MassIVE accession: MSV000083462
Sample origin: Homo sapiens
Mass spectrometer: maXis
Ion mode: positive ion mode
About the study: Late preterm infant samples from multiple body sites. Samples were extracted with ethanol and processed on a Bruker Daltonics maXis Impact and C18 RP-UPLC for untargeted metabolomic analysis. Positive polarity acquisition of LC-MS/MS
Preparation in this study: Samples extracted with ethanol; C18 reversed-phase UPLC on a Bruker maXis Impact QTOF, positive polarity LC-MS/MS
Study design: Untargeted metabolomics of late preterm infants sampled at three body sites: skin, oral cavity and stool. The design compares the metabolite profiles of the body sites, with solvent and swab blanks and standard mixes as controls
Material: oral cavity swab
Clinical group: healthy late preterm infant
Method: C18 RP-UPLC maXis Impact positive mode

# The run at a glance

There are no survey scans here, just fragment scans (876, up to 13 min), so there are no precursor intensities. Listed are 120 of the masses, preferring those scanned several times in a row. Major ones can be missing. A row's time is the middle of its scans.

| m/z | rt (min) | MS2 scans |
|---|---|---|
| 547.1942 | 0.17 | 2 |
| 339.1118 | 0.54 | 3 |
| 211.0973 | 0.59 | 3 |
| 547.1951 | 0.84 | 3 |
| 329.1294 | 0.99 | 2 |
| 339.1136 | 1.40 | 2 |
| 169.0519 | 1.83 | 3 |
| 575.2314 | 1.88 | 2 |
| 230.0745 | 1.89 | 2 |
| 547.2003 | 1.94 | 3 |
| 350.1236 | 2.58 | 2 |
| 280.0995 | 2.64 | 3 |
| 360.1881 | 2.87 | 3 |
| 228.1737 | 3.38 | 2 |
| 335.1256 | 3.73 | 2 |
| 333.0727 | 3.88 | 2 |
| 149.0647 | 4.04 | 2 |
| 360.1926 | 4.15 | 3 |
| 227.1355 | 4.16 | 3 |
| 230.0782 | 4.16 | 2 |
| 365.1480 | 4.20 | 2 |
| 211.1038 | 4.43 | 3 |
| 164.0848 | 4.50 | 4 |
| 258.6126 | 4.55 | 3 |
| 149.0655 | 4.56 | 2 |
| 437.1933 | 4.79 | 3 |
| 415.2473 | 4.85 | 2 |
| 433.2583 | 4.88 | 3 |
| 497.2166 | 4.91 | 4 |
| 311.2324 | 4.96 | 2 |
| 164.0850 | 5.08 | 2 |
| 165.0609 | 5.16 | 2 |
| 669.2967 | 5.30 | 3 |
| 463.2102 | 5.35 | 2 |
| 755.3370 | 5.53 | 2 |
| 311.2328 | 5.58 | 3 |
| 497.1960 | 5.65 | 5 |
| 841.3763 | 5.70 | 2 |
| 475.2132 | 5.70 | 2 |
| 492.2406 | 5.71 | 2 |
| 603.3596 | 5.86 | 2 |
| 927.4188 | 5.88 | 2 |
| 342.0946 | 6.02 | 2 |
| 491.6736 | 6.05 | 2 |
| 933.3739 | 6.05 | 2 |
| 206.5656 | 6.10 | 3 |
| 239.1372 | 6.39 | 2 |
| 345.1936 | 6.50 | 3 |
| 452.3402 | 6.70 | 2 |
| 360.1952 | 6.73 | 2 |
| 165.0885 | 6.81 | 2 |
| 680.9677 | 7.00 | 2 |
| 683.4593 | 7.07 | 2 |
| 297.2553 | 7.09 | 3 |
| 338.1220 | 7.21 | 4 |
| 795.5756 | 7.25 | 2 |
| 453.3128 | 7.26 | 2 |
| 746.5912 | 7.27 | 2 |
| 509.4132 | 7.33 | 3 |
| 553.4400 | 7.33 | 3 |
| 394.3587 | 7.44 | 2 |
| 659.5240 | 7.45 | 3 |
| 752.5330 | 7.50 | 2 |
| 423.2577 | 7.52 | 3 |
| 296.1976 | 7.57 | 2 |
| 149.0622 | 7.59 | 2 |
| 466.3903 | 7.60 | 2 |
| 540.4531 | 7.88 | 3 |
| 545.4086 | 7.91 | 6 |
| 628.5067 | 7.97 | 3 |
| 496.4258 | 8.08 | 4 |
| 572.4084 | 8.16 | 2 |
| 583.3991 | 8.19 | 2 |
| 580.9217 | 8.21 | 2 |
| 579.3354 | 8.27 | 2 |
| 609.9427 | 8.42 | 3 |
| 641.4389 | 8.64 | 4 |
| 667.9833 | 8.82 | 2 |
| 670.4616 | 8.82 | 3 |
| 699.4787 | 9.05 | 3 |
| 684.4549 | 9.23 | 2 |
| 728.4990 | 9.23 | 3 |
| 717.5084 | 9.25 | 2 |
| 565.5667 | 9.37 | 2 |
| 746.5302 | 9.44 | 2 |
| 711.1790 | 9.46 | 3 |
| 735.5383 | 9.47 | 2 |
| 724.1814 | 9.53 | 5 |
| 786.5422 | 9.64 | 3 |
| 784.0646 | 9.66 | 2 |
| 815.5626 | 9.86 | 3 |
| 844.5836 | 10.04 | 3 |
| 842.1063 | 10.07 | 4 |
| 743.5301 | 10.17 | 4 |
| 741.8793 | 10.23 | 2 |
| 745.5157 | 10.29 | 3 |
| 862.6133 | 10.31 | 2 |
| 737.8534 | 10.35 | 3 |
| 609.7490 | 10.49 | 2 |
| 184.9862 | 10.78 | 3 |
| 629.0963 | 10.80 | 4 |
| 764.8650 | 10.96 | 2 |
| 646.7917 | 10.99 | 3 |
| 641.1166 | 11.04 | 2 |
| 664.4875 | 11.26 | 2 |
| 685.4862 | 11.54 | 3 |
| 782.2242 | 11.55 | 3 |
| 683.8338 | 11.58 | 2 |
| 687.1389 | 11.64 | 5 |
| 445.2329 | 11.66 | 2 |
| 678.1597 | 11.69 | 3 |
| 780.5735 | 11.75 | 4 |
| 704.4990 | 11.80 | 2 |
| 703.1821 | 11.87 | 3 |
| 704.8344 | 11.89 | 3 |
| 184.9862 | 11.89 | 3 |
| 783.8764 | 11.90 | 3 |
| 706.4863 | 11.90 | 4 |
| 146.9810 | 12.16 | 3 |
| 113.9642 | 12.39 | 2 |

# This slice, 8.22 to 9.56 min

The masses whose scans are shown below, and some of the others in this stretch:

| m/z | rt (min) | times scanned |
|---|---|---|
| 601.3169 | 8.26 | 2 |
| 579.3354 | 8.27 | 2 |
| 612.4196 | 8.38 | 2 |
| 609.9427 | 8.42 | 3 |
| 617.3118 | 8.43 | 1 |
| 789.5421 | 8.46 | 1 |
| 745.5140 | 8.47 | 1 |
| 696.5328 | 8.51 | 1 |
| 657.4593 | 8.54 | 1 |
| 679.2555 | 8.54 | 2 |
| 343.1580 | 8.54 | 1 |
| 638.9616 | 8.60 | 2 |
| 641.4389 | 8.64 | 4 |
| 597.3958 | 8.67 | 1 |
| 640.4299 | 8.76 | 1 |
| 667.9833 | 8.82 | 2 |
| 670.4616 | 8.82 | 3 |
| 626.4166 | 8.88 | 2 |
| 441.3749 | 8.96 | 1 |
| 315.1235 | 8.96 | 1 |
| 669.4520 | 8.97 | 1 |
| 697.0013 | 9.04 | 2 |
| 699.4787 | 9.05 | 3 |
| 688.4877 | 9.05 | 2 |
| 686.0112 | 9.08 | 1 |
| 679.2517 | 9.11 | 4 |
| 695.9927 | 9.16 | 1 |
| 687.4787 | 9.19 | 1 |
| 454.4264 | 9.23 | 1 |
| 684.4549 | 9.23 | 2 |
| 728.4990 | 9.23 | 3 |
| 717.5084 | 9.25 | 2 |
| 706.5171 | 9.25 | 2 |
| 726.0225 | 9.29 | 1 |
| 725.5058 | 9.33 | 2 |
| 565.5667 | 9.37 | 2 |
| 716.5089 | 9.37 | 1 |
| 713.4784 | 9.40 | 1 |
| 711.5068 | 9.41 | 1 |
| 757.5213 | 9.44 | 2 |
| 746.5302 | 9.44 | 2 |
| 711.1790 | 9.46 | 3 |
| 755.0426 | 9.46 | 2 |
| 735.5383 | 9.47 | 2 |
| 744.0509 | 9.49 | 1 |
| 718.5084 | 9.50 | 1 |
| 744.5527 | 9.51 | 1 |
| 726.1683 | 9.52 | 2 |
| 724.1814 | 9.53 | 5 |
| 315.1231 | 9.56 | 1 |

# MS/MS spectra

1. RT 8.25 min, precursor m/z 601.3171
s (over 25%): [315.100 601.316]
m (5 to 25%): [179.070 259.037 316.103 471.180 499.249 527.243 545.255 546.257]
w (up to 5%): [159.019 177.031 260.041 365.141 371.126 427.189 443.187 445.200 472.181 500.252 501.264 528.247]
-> Ion C28H51NaO10P+, likely [M+Na]+ of C28H51O10P; structure open. This scan alone may not settle the call.
Peak assignments:
- 159.019 C4H9NaO3P+
- 371.126 C15H25NaO7P+
- 427.189 C19H33NaO7P+
- 471.180 C20H33NaO9P+
- 527.243 C24H41NaO9P+
- 545.255 C24H43NaO10P+
- 601.316 precursor

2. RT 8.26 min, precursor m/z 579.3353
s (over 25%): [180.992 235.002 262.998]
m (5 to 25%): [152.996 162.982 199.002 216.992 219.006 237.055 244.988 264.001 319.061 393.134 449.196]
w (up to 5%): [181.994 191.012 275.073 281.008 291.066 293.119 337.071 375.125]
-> Comes out with scan 1, and together they fit one molecule, C28H51O10P, as [M+Na]+ there and [M+H]+ here. That would make the ion C28H52O10P+.

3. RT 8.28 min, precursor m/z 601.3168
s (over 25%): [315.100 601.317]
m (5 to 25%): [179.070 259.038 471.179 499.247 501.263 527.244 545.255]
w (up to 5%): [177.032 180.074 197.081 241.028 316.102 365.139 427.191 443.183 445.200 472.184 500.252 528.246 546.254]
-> Ion C28H51NaO10P+, likely [M+Na]+ of C28H51O10P; structure open. This scan alone may not settle the call.
Peak assignments:
- 443.183 C19H33NaO8P+
- 471.179 C20H33NaO9P+
- 527.244 C24H41NaO9P+
- 545.255 C24H43NaO10P+
- 601.317 precursor

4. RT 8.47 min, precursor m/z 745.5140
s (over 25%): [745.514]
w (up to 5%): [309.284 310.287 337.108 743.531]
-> Ion formula probably C38H74NaO12+. This ion alone may not settle the call.

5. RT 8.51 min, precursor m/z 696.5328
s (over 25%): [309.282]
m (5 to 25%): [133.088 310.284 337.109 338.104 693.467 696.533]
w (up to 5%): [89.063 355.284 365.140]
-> Tentatively CCCCCCCCC=CCCCCCCCC(=O)OCCOCCOCCOCCOCCOCCOCCOCCOCCO or a related isomer (C36H70O11, [M+NH4]+).
Peak assignments:
- 309.282 C20H37O2+
- 355.284 C21H39O4+
- 696.533 precursor

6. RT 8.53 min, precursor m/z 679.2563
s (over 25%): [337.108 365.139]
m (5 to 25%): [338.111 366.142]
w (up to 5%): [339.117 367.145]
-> Tentative formulas, best first: C33H43O15+ 0.23.

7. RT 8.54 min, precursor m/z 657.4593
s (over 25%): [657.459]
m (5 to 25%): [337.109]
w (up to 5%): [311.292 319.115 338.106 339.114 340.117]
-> Ion formula C34H66NaO10+; adduct and structure open. This ion alone may not settle the call.

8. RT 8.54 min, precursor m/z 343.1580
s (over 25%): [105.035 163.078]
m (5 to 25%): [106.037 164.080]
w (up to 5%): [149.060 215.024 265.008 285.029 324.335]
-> Tentatively Di(propylene glycol) dibenzoate, CC(COCC(C)OC(=O)c1ccccc1)OC(=O)c1ccccc1 (C20H22O5, [M+H]+).
Chance of each structure for C20H22O5 [M+H]+:
- 0.61 Di(propylene glycol) dibenzoate, CC(COCC(C)OC(=O)c1ccccc1)OC(=O)c1ccccc1
- 0.11 2-(2-benzoyloxypropoxy)propyl benzoate, CC(COC(=O)c1ccccc1)OCC(C)OC(=O)c1ccccc1
- 0.10 3-(3-benzoyloxypropoxy)propyl benzoate, O=C(OCCCOCCCOC(=O)c1ccccc1)c1ccccc1
- 0.09 2-(1-benzoyloxypropan-2-yloxy)propyl benzoate, CC(COC(=O)c1ccccc1)OC(C)COC(=O)c1ccccc1
- 0.09 none of these
Peak assignments:
- 105.035 C7H5O+
- 163.078 C10H11O2+

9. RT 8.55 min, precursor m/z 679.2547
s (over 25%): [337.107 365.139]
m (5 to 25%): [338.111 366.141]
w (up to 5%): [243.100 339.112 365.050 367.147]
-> Tentative formulas, best first: C40H39O10+ 0.17.

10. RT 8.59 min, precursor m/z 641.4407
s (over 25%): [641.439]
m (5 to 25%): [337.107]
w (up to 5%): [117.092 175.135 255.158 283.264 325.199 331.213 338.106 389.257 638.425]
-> Tentative formulas, best first: C39H61O7+ 0.16.

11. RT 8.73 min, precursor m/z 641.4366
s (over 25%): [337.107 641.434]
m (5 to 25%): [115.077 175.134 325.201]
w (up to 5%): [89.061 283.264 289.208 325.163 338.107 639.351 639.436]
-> Fragments with one fitting formula: 115.077 C6H11O2+, 89.061 C4H9O2+. Often a marker: 89.061 (polyethylene glycol unit); isomers are possible. Tentative formulas, best first: C32H66O10P+ 0.09.

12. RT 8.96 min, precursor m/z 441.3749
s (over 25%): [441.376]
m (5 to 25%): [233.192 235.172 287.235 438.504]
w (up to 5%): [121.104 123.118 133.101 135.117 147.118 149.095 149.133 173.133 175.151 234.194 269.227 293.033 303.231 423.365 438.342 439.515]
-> Ion C30H49O2+, likely [M+H]+ of C30H48O2; structure open.
Chance of each structure for C30H48O2 [M+H]+:
- 0.18 11-oxo-beta-amyrin, CC1(C)CCC2(C)CCC3(C)C(=CC(=O)C4C5(C)CCC(O)C(C)(C)C5CCC43C)C2C1
- 0.13 11-oxo-alpha-amyrin, CC1CCC2(C)CCC3(C)C(=CC(=O)C4C5(C)CCC(O)C(C)(C)C5CCC43C)C2C1C
- 0.04 Betulinaldehyde, C=C(C)C1CCC2(C=O)CCC3(C)C(CCC4C5(C)CCC(O)C(C)(C)C5CCC43C)C12
- 0.65 none of these
Peak assignments:
- 123.118 C9H15+
- 133.101 C10H13+
- 135.117 C10H15+
- 147.118 C11H15+
- 149.095 C10H13O+
- 149.133 C11H17+
- 173.133 C13H17+
- 233.192 C16H25O+
- 235.172 C15H23O2+
- 269.227 C20H29+
- 287.235 C20H31O+
- 303.231 C20H31O2+
- 423.365 C30H47O+
- 441.376 precursor

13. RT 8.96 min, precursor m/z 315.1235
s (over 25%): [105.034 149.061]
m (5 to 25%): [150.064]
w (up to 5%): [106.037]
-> [M+H]+ of C18H18O5; probably Diethylene glycol dibenzoate, O=C(OCCOCCOC(=O)c1ccccc1)c1ccccc1 or a near isomer.
Chance of each structure for C18H18O5 [M+H]+:
- 0.42 Diethylene glycol dibenzoate, O=C(OCCOCCOC(=O)c1ccccc1)c1ccccc1
- 0.58 none of these
Peak assignments:
- 105.034 C7H5O+
- 149.061 C9H9O2+

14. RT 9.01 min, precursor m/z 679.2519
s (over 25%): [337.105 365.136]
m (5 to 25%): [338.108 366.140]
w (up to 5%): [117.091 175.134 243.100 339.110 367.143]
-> Tentative formulas, best first: C40H39O10+ 0.17.

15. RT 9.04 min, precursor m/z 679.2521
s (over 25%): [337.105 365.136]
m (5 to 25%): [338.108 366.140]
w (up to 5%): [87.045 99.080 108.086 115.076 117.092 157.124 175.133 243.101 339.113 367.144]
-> Tentative formulas, best first: C40H39O10+ 0.12.

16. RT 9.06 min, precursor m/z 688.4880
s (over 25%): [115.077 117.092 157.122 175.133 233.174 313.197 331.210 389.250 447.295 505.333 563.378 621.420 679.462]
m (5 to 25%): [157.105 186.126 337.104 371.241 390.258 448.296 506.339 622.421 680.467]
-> Tentative formulas, best first: C37H71NO8P+ 0.17.

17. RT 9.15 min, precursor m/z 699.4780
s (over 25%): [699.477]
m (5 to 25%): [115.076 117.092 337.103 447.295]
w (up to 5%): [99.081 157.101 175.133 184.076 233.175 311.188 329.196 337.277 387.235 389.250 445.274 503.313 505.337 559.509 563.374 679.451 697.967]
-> A weak lead: PC 30:4, C38H68NO8P, [M+H]+. The selected precursor is its M+1 isotope peak.

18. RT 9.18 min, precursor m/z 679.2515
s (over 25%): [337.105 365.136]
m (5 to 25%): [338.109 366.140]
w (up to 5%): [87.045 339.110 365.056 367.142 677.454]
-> Tentative formulas, best first: C40H39O10+ 0.12.

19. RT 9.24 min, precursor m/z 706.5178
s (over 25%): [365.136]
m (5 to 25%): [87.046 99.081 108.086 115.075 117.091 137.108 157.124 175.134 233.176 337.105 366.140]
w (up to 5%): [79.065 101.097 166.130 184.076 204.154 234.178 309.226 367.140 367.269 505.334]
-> Ion formula probably C41H73NO6P+. This ion alone may not settle the call.

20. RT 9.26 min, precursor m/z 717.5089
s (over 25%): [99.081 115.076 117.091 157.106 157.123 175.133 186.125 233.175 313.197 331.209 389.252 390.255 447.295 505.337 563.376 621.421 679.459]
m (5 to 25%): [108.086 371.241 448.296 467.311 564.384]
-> Tentative formulas, best first: C39H74O9P+ 0.43.

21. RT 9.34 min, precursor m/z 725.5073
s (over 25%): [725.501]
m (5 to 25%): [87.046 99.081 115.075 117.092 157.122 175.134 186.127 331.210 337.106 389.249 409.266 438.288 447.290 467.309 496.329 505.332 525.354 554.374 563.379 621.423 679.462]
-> Mass differences fit C2H6O to 679.462. Fragments with one fitting formula: 87.046 C4H7O2+.

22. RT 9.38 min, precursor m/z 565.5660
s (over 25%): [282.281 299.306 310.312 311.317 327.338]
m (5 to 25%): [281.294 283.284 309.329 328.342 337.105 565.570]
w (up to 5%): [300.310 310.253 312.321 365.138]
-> [M+H]+ of C36H72N2O2; probably N-[2-(hexadecanoylamino)ethyl]octadecanamide, CCCCCCCCCCCCCCCCCC(=O)NCCNC(=O)CCCCCCCCCCCCCCC or a near isomer.
Peak assignments:
- 281.294 C18H37N2+
- 282.281 C18H36NO+
- 299.306 C18H39N2O+
- 309.329 C20H41N2+
- 310.312 C20H40NO+
- 327.338 C20H43N2O+
- 565.570 precursor

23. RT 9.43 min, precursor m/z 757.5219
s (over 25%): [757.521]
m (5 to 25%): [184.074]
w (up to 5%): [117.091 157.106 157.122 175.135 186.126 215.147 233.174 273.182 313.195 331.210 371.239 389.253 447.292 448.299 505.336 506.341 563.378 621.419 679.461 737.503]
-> Ion formula probably C42H75N2NaO6P+. This ion alone may not settle the call.
Peak assignments:
- 117.091 C6H13O2+
- 157.122 C9H17O2+
- 757.521 precursor

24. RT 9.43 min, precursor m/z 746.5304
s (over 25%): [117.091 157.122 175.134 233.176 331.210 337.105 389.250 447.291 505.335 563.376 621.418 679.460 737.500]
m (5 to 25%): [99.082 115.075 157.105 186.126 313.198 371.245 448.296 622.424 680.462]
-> Tentative formulas, best first: C40H77NO9P+ 0.25.

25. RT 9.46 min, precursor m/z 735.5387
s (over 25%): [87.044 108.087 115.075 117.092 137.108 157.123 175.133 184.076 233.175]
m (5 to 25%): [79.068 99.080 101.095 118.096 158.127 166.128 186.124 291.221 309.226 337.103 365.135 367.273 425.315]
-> Ion formula probably C42H76N2O6P+. This scan alone may not settle the call.
Peak assignments:
- 87.044 C4H7O2+
- 99.080 C6H11O+
- 101.095 C6H13O+
- 115.075 C6H11O2+
- 117.092 C6H13O2+
- 157.123 C9H17O2+
- 175.133 C9H19O3+

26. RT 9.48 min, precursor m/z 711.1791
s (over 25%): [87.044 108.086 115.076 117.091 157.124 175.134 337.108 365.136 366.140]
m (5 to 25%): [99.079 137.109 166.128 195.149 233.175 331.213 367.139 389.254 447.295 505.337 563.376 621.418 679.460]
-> Fragments with one fitting formula: 157.124 C9H17O2+, 137.109 C8H13N2+, 87.044 C4H7O2+.

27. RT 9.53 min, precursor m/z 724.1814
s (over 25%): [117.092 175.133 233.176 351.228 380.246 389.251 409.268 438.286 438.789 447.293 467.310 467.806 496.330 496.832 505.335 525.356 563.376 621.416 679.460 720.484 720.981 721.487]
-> Unknown.

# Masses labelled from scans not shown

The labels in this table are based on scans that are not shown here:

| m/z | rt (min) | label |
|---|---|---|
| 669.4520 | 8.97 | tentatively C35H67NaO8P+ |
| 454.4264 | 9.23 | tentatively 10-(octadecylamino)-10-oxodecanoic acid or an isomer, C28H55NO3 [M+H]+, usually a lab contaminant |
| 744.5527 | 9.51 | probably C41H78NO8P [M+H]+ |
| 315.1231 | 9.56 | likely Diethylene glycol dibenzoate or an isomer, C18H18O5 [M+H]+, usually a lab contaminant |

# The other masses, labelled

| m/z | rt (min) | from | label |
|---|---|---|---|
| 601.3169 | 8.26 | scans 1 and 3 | probably C28H51O10P [M+Na]+ |
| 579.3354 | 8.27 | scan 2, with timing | probably [M+H]+ of the molecule that gives 601.3169 (C28H51O10P) |
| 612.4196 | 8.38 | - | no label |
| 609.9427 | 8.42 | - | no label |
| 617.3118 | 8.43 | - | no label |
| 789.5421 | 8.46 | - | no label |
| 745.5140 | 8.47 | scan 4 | tentatively C38H74NaO12+ |
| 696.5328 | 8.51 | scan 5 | tentatively CCCCCCCCC=CCCCCCCCC(=O)OCCOCCOCCOCCOCCOCCOCCOCCOCCO or an isomer, C36H70O11 [M+NH4]+, usually a lab contaminant |
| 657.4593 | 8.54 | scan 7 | probably C34H66NaO10+ |
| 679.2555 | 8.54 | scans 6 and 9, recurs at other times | no label (perhaps background, or a peak's tail) |
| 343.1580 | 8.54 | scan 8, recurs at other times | tentatively Di(propylene glycol) dibenzoate, C20H22O5 [M+H]+, usually a lab contaminant (perhaps background, or a peak's tail) |
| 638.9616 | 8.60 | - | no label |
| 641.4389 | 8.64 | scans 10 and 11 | no label |
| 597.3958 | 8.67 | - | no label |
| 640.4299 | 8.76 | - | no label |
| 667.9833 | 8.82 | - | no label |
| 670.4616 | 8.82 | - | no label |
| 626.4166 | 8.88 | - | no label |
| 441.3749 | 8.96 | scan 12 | probably C30H48O2 [M+H]+ |
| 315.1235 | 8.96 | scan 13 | likely Diethylene glycol dibenzoate or an isomer, C18H18O5 [M+H]+, usually a lab contaminant |
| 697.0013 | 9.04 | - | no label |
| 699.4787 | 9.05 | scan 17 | perhaps an isotope peak of C38H69NO8P+ |
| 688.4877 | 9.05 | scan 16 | no label |
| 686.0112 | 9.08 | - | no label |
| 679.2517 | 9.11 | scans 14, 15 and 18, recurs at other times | no label (perhaps background, or a peak's tail) |
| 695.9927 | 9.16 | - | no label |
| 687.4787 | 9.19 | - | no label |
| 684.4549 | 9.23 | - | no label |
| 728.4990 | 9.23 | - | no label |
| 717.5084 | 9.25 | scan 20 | no label |
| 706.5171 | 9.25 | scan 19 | tentatively C41H73NO6P+ |
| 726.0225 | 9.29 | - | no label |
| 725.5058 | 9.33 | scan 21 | no label |
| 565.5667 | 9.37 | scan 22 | likely N-[2-(hexadecanoylamino)ethyl]octadecanamide or an isomer, C36H72N2O2 [M+H]+, usually a lab contaminant |
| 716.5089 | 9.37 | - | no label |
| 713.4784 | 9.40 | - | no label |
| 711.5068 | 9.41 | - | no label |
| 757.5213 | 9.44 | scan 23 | tentatively C42H75N2NaO6P+ |
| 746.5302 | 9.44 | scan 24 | no label |
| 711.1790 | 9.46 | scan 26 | no label |
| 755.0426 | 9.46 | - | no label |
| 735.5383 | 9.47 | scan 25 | tentatively C42H76N2O6P+ |
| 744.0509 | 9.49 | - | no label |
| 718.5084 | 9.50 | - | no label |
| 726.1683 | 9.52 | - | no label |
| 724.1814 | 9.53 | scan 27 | no label |

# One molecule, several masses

- At 8.26 min, 2 masses probably come from one molecule, C28H51O10P: 601.3169 [M+Na]+ and 579.3354 [M+H]+.